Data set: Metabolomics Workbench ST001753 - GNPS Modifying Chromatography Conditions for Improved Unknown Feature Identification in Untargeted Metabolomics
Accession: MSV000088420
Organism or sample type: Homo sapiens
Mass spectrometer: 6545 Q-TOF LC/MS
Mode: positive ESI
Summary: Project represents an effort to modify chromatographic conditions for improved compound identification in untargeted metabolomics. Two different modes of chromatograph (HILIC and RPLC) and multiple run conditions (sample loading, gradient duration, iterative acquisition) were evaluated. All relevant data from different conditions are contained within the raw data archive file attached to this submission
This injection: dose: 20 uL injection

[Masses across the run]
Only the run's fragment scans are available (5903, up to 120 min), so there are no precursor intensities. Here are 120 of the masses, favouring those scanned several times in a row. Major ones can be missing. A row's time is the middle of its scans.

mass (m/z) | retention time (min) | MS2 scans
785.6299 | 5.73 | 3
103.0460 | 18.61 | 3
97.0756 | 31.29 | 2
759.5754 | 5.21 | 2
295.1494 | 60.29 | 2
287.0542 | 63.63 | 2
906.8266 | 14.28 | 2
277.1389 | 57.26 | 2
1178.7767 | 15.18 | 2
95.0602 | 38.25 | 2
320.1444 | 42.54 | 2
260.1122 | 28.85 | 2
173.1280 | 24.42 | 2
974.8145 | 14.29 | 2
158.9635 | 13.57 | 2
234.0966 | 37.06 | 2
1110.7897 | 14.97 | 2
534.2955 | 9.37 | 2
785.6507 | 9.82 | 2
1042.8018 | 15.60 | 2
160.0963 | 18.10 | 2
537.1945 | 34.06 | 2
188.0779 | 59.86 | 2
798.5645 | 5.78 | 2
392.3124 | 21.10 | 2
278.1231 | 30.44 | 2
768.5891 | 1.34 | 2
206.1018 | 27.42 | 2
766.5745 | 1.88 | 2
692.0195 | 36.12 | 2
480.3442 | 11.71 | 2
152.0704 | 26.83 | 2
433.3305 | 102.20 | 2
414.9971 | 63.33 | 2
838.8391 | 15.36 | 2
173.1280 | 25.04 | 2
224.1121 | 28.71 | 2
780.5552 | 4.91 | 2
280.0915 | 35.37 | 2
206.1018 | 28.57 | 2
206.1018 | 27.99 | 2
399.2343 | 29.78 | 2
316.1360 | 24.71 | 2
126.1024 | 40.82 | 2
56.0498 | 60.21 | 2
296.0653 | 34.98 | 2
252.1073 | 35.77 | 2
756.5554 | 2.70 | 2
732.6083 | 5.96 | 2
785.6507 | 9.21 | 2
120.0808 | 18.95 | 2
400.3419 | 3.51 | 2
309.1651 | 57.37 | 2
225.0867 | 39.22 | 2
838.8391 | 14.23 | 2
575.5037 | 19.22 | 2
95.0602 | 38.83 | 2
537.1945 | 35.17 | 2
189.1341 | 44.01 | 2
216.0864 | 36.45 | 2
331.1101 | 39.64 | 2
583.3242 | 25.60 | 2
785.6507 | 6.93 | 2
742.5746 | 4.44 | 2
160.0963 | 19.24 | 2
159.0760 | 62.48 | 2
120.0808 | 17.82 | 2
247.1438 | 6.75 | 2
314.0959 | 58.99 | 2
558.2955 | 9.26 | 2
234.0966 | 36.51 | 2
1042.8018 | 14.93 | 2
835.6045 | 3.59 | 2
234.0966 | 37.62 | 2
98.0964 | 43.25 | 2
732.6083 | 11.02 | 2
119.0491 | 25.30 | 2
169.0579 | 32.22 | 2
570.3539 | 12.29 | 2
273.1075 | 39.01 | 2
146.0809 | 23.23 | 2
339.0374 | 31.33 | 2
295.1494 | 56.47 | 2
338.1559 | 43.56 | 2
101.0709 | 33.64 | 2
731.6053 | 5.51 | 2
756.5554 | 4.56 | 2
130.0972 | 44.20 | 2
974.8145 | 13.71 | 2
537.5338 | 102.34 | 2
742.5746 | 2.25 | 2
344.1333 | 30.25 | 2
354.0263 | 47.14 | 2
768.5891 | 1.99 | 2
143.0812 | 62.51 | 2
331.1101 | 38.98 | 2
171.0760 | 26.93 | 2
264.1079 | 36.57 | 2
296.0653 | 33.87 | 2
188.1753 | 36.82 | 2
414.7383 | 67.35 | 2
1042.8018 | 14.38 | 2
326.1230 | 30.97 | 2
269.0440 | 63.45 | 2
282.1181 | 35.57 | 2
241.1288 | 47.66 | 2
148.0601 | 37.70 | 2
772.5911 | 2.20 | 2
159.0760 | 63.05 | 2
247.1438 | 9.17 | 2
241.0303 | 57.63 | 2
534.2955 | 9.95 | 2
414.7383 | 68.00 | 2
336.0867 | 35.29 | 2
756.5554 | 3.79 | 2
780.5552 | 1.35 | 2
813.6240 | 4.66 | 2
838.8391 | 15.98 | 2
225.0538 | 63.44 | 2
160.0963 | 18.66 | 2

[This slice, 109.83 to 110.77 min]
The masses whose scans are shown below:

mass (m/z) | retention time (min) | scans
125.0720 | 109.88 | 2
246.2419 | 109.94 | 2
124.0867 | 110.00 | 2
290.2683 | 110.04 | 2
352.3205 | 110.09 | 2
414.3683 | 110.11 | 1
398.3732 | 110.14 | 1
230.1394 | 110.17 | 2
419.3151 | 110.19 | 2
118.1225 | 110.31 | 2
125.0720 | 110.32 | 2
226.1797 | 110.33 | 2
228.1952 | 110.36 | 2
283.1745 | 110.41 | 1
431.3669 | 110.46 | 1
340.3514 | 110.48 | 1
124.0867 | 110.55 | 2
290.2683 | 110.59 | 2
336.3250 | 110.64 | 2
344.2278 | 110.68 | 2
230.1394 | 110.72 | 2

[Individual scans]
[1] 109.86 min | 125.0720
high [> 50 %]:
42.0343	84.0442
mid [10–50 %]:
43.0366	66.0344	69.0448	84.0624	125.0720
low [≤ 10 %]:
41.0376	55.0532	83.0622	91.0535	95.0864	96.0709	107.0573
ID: Ion formula C6H9N2O+; adduct and structure open. Confidence 0.91.
Fragment ions:
  m/z 125.0720 precursor
  m/z 84.0442 C4H6NO+ (C2H3N lost)
  m/z 69.0448 C3H5N2+ (C3H4O lost)
  m/z 66.0344 C4H4N+ (C2H5NO lost)
  m/z 55.0532 C4H7+ (C2H2N2O lost)
  m/z 42.0343 C2H4N+ (C4H5NO lost)
  m/z 41.0376 C3H5+ (C3H4N2O lost)

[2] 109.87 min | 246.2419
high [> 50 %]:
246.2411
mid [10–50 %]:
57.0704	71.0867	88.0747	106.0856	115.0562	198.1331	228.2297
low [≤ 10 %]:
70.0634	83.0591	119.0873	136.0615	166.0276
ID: Ion C14H32NO2+, likely [M+H]+ of C14H31NO2; structure open. Confidence 0.98.
Fragment ions:
  m/z 246.2411 precursor
  m/z 106.0856 C4H12NO2+
  m/z 88.0747 C4H10NO+
  m/z 71.0867 C5H11+
  m/z 57.0704 C4H9+
Candidates, with the chance of each:
  43% 2-[decyl(2-hydroxyethyl)amino]ethanol, CCCCCCCCCCN(CCO)CCO as [M+H]+
  6% Myristic acid, CCCCCCCCCCCCCC(=O)O as [M+NH4]+
  51% none of these

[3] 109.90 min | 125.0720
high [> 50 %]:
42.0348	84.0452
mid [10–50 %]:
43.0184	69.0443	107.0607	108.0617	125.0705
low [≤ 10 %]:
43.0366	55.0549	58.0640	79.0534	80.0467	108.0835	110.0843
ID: Ion formula C6H9N2O+; adduct and structure open. Confidence 0.91.
Fragment ions:
  m/z 125.0705 precursor
  m/z 107.0607 C6H7N2+ (H2O lost)
  m/z 84.0452 C4H6NO+ (C2H3N lost)
  m/z 69.0443 C3H5N2+ (C3H4O lost)
  m/z 58.0640 C3H8N+ (C3HNO lost)
  m/z 55.0549 C4H7+ (C2H2N2O lost)
  m/z 43.0184 C2H3O+ (C4H6N2 lost)
  m/z 42.0348 C2H4N+ (C4H5NO lost)

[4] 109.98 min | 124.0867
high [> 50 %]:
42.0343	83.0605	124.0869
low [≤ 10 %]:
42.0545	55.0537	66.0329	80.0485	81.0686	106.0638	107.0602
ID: Ion formula C6H10N3+; adduct and structure open. Confidence 1.00.
Fragment ions:
  m/z 124.0869 precursor
  m/z 107.0602 C6H7N2+ (NH3 lost)
  m/z 83.0605 C4H7N2+ (C2H3N lost)
  m/z 66.0329 C4H4N+ (C2H6N2 lost)
  m/z 42.0343 C2H4N+ (C4H6N2 lost)

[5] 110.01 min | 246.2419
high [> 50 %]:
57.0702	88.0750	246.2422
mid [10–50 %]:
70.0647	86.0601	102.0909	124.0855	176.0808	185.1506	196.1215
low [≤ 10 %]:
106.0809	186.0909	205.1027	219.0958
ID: Ion formula C14H32NO2+; adduct and structure open. Confidence 1.00.
Fragment ions:
  m/z 246.2422 precursor
  m/z 57.0702 C4H9+

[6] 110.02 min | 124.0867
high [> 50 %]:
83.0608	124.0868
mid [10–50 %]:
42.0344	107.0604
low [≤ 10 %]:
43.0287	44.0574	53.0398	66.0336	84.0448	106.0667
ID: Ion formula C6H10N3+; adduct and structure open. Confidence 1.00.
Fragment ions:
  m/z 124.0868 precursor
  m/z 107.0604 C6H7N2+ (NH3 lost)
  m/z 83.0608 C4H7N2+ (C2H3N lost)
  m/z 42.0344 C2H4N+ (C4H6N2 lost)

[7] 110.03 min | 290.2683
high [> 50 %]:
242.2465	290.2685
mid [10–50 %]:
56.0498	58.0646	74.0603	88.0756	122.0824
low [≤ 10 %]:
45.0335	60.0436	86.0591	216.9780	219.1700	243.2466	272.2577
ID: [M+H]+ of C16H35NO3; a weak lead is N,N-bis(2-hydroxyethyl)dodecan-1-amine oxide, CCCCCCCCCCCC[N+]([O-])(CCO)CCO or something close to it. Confidence 0.51.
Fragment ions:
  m/z 290.2685 precursor
  m/z 272.2577 C16H34NO2+ (H2O lost)
  m/z 242.2465 C15H32NO+ (CH4O2 lost)
  m/z 88.0756 C4H10NO+
  m/z 86.0591 C4H8NO+
  m/z 74.0603 C3H8NO+
  m/z 60.0436 C2H6NO+
  m/z 58.0646 C3H8N+
  m/z 56.0498 C3H6N+
  m/z 45.0335 C2H5O+
Candidates for C16H35NO3 [M+H]+, with the chance of each:
  30% N,N-bis(2-hydroxyethyl)dodecan-1-amine oxide, CCCCCCCCCCCC[N+]([O-])(CCO)CCO
  70% none of these

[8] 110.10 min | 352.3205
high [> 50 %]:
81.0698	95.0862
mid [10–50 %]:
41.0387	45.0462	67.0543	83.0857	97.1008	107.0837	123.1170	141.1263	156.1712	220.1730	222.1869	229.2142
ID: Tentative composition C22H42NO2+. Confidence 0.86.
Fragment ions:
  m/z 141.1263 C9H17O+
  m/z 123.1170 C9H15+
  m/z 97.1008 C7H13+
  m/z 95.0862 C7H11+
  m/z 83.0857 C6H11+
  m/z 81.0698 C6H9+
  m/z 67.0543 C5H7+
  m/z 41.0387 C3H5+

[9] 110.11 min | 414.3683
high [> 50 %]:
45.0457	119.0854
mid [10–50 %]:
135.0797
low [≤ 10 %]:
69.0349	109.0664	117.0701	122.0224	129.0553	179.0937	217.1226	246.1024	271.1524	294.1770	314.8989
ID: By mass alone: 119.0854 C9H11+. Formula candidates: C23H48N3O3+, score 0.32. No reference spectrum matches.

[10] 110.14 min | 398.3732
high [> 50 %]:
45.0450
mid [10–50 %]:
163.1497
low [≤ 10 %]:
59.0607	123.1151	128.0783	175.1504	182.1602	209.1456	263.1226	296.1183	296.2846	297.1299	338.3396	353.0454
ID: Formula candidates: C23H48N3O2+, score 0.17. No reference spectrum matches.

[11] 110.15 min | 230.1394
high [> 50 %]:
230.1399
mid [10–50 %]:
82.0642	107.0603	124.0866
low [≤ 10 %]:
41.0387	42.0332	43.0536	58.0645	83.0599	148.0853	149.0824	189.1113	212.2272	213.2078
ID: Ion formula C12H16N5+; adduct and structure open. Confidence 0.94. Likely class: Diazines.
Fragment ions:
  m/z 230.1399 precursor
  m/z 149.0824 C7H9N4+ (C5H7N lost)
  m/z 124.0866 C6H10N3+
  m/z 107.0603 C6H7N2+
  m/z 83.0599 C4H7N2+
  m/z 82.0642 C5H8N+
  m/z 58.0645 C3H8N+
  m/z 43.0536 C3H7+
  m/z 42.0332 C2H4N+
  m/z 41.0387 C3H5+

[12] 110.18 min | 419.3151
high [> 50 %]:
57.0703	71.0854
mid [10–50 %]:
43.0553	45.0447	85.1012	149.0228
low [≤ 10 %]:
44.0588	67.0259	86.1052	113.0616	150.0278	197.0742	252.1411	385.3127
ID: [M+H]+ of Bis(3,5,5-trimethylhexyl) phthalate (C26H42O4); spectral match. CC(CCOC(=O)c1ccccc1C(=O)OCCC(C)CC(C)(C)C)CC(C)(C)C A positional isomer or stereoisomer could give the same spectrum.
Fragment ions:
  m/z 149.0228 C8H5O3+
  m/z 85.1012 C6H13+
  m/z 71.0854 C5H11+
  m/z 57.0703 C4H9+
  m/z 43.0553 C3H7+

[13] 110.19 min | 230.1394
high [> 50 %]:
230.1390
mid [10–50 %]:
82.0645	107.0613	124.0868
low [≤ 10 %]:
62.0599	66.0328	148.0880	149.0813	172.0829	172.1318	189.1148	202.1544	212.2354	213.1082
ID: Ion formula C12H16N5+; adduct and structure open. Confidence 0.94. Likely class: Diazines.
Fragment ions:
  m/z 230.1390 precursor
  m/z 189.1148 C10H13N4+ (C2H3N lost)
  m/z 149.0813 C7H9N4+ (C5H7N lost)
  m/z 148.0880 C8H10N3+ (C4H6N2 lost)
  m/z 124.0868 C6H10N3+
  m/z 107.0613 C6H7N2+
  m/z 82.0645 C5H8N+
  m/z 66.0328 C4H4N+

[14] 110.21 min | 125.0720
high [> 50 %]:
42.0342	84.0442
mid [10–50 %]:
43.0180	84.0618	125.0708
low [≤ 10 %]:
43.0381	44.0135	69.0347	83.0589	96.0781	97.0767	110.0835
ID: Ion formula C6H9N2O+; adduct and structure open. Confidence 0.91.
Fragment ions:
  m/z 125.0708 precursor
  m/z 84.0442 C4H6NO+ (C2H3N lost)
  m/z 44.0135 CH2NO+ (C5H7N lost)
  m/z 43.0180 C2H3O+ (C4H6N2 lost)
  m/z 42.0342 C2H4N+ (C4H5NO lost)

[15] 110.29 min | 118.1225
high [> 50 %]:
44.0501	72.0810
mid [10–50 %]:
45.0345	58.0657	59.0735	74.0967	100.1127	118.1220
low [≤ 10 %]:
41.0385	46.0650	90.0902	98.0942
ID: Neutral formula C6H15NO ([M+H]+); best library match N,N-Diethylethanolamine, SMILES CCN(CC)CCO. Compound class: Organic nitrogen compounds / Organonitrogen compounds.
Fragment ions:
  m/z 118.1220 precursor
  m/z 100.1127 C6H14N+ (H2O lost)
  m/z 74.0967 C4H12N+ (C2H4O lost)
  m/z 72.0810 C4H10N+ (C2H6O lost)
  m/z 58.0657 C3H8N+ (C3H8O lost)
  m/z 46.0650 C2H8N+ (C4H8O lost)
  m/z 45.0345 C2H5O+ (C4H11N lost)
  m/z 44.0501 C2H6N+ (C4H10O lost)

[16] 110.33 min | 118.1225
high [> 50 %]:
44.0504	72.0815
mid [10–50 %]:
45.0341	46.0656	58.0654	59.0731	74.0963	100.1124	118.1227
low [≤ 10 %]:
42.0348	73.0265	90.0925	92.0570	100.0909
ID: [M+H]+ of N,N-Diethylethanolamine (C6H15NO); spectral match. C(C)N(CC)CCO Isomers are not excluded. Class: Organonitrogen compounds.
Fragment ions:
  m/z 118.1227 precursor
  m/z 100.1124 C6H14N+ (H2O lost)
  m/z 74.0963 C4H12N+ (C2H4O lost)
  m/z 72.0815 C4H10N+ (C2H6O lost)
  m/z 58.0654 C3H8N+ (C3H8O lost)
  m/z 46.0656 C2H8N+ (C4H8O lost)
  m/z 45.0341 C2H5O+ (C4H11N lost)
  m/z 44.0504 C2H6N+ (C4H10O lost)

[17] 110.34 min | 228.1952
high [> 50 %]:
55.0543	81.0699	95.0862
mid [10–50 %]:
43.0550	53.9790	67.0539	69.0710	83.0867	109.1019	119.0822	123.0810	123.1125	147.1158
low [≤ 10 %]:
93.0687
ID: Ion formula C13H26NO2+; adduct and structure open. Confidence 1.00.
Fragment ions:
  m/z 147.1158 C11H15+
  m/z 123.0810 C8H11O+
  m/z 109.1019 C8H13+
  m/z 95.0862 C7H11+
  m/z 93.0687 C7H9+
  m/z 81.0699 C6H9+
  m/z 69.0710 C5H9+
  m/z 67.0539 C5H7+
  m/z 55.0543 C4H7+
  m/z 43.0550 C3H7+

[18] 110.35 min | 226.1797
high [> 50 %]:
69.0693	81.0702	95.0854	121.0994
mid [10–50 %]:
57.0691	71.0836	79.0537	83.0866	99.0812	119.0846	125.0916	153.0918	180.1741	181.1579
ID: Ion C13H24NO2+, likely [M+H]+ of C13H23NO2; structure open. Confidence 0.87.
Fragment ions:
  m/z 181.1579 C12H21O+ (CH3NO lost)
  m/z 180.1741 C12H22N+ (CH2O2 lost)
  m/z 153.0918 C9H13O2+ (C4H11N lost)
  m/z 119.0846 C9H11+
  m/z 99.0812 C6H11O+
  m/z 95.0854 C7H11+
  m/z 83.0866 C6H11+
  m/z 81.0702 C6H9+
  m/z 79.0537 C6H7+
  m/z 69.0693 C5H9+
  m/z 57.0691 C4H9+

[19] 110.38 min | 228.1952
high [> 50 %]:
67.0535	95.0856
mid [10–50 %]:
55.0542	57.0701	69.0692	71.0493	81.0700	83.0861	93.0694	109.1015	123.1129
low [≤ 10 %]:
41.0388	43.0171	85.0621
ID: Ion formula C13H26NO2+; adduct and structure open. Confidence 1.00.
Fragment ions:
  m/z 109.1015 C8H13+
  m/z 95.0856 C7H11+
  m/z 93.0694 C7H9+
  m/z 83.0861 C6H11+
  m/z 81.0700 C6H9+
  m/z 71.0493 C4H7O+
  m/z 69.0692 C5H9+
  m/z 67.0535 C5H7+
  m/z 57.0701 C4H9+
  m/z 55.0542 C4H7+
  m/z 43.0171 C2H3O+
  m/z 41.0388 C3H5+

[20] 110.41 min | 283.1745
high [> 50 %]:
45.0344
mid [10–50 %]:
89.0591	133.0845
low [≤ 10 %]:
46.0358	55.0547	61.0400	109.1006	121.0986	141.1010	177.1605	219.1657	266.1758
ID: Hexaethylene glycol, OCCOCCOCCOCCOCCOCCO or a close isomer (C12H26O7, [M+H]+). Confidence 0.92. Likely class: Organooxygen compounds.
Fragment ions:
  m/z 89.0591 C4H9O2+
  m/z 55.0547 C4H7+
  m/z 45.0344 C2H5O+
Candidates for C12H26O7 [M+H]+, with the chance of each:
  47% Hexaethylene glycol, OCCOCCOCCOCCOCCOCCO
  53% none of these

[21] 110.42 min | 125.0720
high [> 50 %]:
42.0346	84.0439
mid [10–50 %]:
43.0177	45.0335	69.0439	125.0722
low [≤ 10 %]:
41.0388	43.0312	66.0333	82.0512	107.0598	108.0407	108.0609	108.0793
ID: Ion formula C6H9N2O+; adduct and structure open. Confidence 0.91.
Fragment ions:
  m/z 125.0722 precursor
  m/z 107.0598 C6H7N2+ (H2O lost)
  m/z 84.0439 C4H6NO+ (C2H3N lost)
  m/z 69.0439 C3H5N2+ (C3H4O lost)
  m/z 66.0333 C4H4N+ (C2H5NO lost)
  m/z 45.0335 C2H5O+ (C4H4N2 lost)
  m/z 43.0177 C2H3O+ (C4H6N2 lost)
  m/z 42.0346 C2H4N+ (C4H5NO lost)
  m/z 41.0388 C3H5+ (C3H4N2O lost)

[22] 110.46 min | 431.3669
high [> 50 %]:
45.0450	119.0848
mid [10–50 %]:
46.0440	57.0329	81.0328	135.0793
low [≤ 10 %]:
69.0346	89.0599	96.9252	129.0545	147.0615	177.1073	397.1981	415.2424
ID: By mass alone: 89.0599 C4H9O2+, 69.0346 C4H5O+, 57.0329 C3H5O+. No formula scored well. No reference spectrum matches.

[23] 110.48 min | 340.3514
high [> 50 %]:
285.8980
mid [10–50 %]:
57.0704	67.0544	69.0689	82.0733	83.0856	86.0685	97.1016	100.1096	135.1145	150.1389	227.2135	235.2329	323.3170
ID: By mass alone: 97.1016 C7H13+, 83.0856 C6H11+, 69.0689 C5H9+, 67.0544 C5H7+, 57.0704 C4H9+. No formula scored well. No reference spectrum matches.

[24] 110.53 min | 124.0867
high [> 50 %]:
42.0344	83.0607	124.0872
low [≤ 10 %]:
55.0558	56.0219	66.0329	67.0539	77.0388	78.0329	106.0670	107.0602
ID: Ion formula C6H10N3+; adduct and structure open. Confidence 1.00.
Fragment ions:
  m/z 124.0872 precursor
  m/z 107.0602 C6H7N2+ (NH3 lost)
  m/z 83.0607 C4H7N2+ (C2H3N lost)
  m/z 42.0344 C2H4N+ (C4H6N2 lost)

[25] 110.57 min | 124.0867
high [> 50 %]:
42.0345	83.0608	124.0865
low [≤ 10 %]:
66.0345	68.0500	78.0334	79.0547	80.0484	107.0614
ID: Ion formula C6H10N3+; adduct and structure open. Confidence 1.00.
Fragment ions:
  m/z 124.0865 precursor
  m/z 107.0614 C6H7N2+ (NH3 lost)
  m/z 83.0608 C4H7N2+ (C2H3N lost)
  m/z 80.0484 C5H6N+ (CH4N2 lost)
  m/z 68.0500 C4H6N+ (C2H4N2 lost)
  m/z 66.0345 C4H4N+ (C2H6N2 lost)
  m/z 42.0345 C2H4N+ (C4H6N2 lost)

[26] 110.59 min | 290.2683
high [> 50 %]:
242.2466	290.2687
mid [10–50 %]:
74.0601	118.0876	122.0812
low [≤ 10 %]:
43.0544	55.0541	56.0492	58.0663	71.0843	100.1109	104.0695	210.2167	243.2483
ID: [M+H]+ of C16H35NO3; a weak lead is N,N-bis(2-hydroxyethyl)dodecan-1-amine oxide, CCCCCCCCCCCC[N+]([O-])(CCO)CCO or something close to it. Confidence 0.51. Likely class: Organonitrogen compounds.
Fragment ions:
  m/z 290.2687 precursor
  m/z 242.2466 C15H32NO+ (CH4O2 lost)
  m/z 122.0812 C4H12NO3+
  m/z 104.0695 C4H10NO2+
  m/z 100.1109 C6H14N+
  m/z 74.0601 C3H8NO+
  m/z 58.0663 C3H8N+
  m/z 56.0492 C3H6N+
  m/z 55.0541 C4H7+
  m/z 43.0544 C3H7+
Candidates for C16H35NO3 [M+H]+, with the chance of each:
  30% N,N-bis(2-hydroxyethyl)dodecan-1-amine oxide, CCCCCCCCCCCC[N+]([O-])(CCO)CCO
  70% none of these

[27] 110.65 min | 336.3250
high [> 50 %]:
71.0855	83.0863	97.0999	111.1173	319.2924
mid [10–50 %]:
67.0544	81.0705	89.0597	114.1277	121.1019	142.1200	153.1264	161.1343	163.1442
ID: A weak lead: FA 22:2 amide, C22H41NO, [M+H]+. Confidence 0.58.
Fragment ions:
  m/z 153.1264 C10H17O+
  m/z 121.1019 C9H13+
  m/z 114.1277 C7H16N+
  m/z 111.1173 C8H15+
  m/z 83.0863 C6H11+
  m/z 81.0705 C6H9+
  m/z 71.0855 C5H11+
  m/z 67.0544 C5H7+

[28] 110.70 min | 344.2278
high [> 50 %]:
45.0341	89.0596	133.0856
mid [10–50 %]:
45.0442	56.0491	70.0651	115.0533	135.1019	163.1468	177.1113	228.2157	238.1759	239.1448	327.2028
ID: Best structure, with high confidence: heptaethylene glycol, OCCOCCOCCOCCOCCOCCOCCO (C14H30O8, [M+NH4]+). Confidence 0.93. Likely class: Organooxygen compounds.
Fragment ions:
  m/z 327.2028 C14H31O8+ (NH3 lost)
  m/z 177.1113 C8H17O4+
  m/z 135.1019 C6H15O3+
  m/z 133.0856 C6H13O3+
  m/z 115.0533 C9H7+
  m/z 89.0596 C4H9O2+
  m/z 45.0341 C2H5O+
Candidates for C14H30O8 [M+NH4]+, with the chance of each:
  93% heptaethylene glycol, OCCOCCOCCOCCOCCOCCOCCO
  7% none of these

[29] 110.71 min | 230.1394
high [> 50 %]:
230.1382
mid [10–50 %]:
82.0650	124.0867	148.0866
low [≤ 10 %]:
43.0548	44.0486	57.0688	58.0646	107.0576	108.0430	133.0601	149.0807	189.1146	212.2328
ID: Ion formula C12H16N5+; adduct and structure open. Confidence 0.94. Likely class: Diazines.
Fragment ions:
  m/z 230.1382 precursor
  m/z 189.1146 C10H13N4+ (C2H3N lost)
  m/z 148.0866 C8H10N3+ (C4H6N2 lost)
  m/z 124.0867 C6H10N3+
  m/z 82.0650 C5H8N+
  m/z 58.0646 C3H8N+
  m/z 57.0688 C4H9+
  m/z 44.0486 C2H6N+
  m/z 43.0548 C3H7+

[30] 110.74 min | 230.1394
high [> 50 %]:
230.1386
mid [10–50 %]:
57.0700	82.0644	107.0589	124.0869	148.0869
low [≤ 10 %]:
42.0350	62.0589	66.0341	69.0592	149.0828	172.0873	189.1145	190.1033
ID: Ion formula C12H16N5+; adduct and structure open. Confidence 0.94. Likely class: Diazines.
Fragment ions:
  m/z 230.1386 precursor
  m/z 189.1145 C10H13N4+ (C2H3N lost)
  m/z 172.0873 C10H10N3+ (C2H6N2 lost)
  m/z 149.0828 C7H9N4+ (C5H7N lost)
  m/z 148.0869 C8H10N3+ (C4H6N2 lost)
  m/z 124.0869 C6H10N3+
  m/z 82.0644 C5H8N+
  m/z 66.0341 C4H4N+
  m/z 57.0700 C4H9+

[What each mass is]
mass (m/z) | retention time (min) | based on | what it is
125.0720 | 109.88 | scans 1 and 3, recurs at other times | C6H9N2O+ (perhaps background, or a peak's tail)
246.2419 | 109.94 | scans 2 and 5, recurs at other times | probably C14H31NO2 [M+H]+ (perhaps background, or a peak's tail)
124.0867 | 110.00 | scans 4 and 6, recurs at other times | C6H10N3+ (perhaps background, or a peak's tail)
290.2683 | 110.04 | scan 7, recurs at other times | tentatively N,N-bis(2-hydroxyethyl)dodecan-1-amine oxide or an isomer, C16H35NO3 [M+H]+, usually a lab contaminant (perhaps background, or a peak's tail)
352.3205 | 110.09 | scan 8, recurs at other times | tentatively C22H42NO2+ (perhaps background, or a peak's tail)
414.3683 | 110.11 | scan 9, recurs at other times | unassigned (perhaps background, or a peak's tail)
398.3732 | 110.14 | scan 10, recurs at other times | unassigned (perhaps background, or a peak's tail)
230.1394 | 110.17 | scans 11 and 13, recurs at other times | C12H16N5+ (perhaps background, or a peak's tail)
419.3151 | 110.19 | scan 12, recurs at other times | putatively Bis(3,5,5-trimethylhexyl) phthalate or an isomer, C26H42O4 [M+H]+, usually a lab contaminant (perhaps background, or a peak's tail)
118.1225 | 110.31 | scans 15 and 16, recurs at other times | putatively N,N-Diethylethanolamine, C6H15NO [M+H]+, usually a lab contaminant (perhaps background, or a peak's tail)
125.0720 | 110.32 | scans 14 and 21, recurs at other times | C6H9N2O+ (perhaps background, or a peak's tail)
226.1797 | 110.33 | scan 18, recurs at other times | probably C13H23NO2 [M+H]+ (perhaps background, or a peak's tail)
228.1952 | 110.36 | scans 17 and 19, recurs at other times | C13H26NO2+ (perhaps background, or a peak's tail)
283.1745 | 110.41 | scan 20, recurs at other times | Hexaethylene glycol or an isomer, C12H26O7 [M+H]+, usually a lab contaminant (perhaps background, or a peak's tail)
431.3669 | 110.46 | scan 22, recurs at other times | unassigned (perhaps background, or a peak's tail)
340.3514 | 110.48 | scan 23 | unassigned
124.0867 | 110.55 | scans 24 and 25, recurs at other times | C6H10N3+ (perhaps background, or a peak's tail)
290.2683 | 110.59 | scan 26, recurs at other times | tentatively N,N-bis(2-hydroxyethyl)dodecan-1-amine oxide or an isomer, C16H35NO3 [M+H]+, usually a lab contaminant (perhaps background, or a peak's tail)
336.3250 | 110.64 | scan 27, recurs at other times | tentatively FA 22:2 amide, C22H41NO [M+H]+, usually a lab contaminant (perhaps background, or a peak's tail)
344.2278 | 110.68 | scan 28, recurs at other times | heptaethylene glycol, C14H30O8 [M+NH4]+, usually a lab contaminant (perhaps background, or a peak's tail)
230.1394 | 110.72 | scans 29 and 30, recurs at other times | C12H16N5+ (perhaps background, or a peak's tail)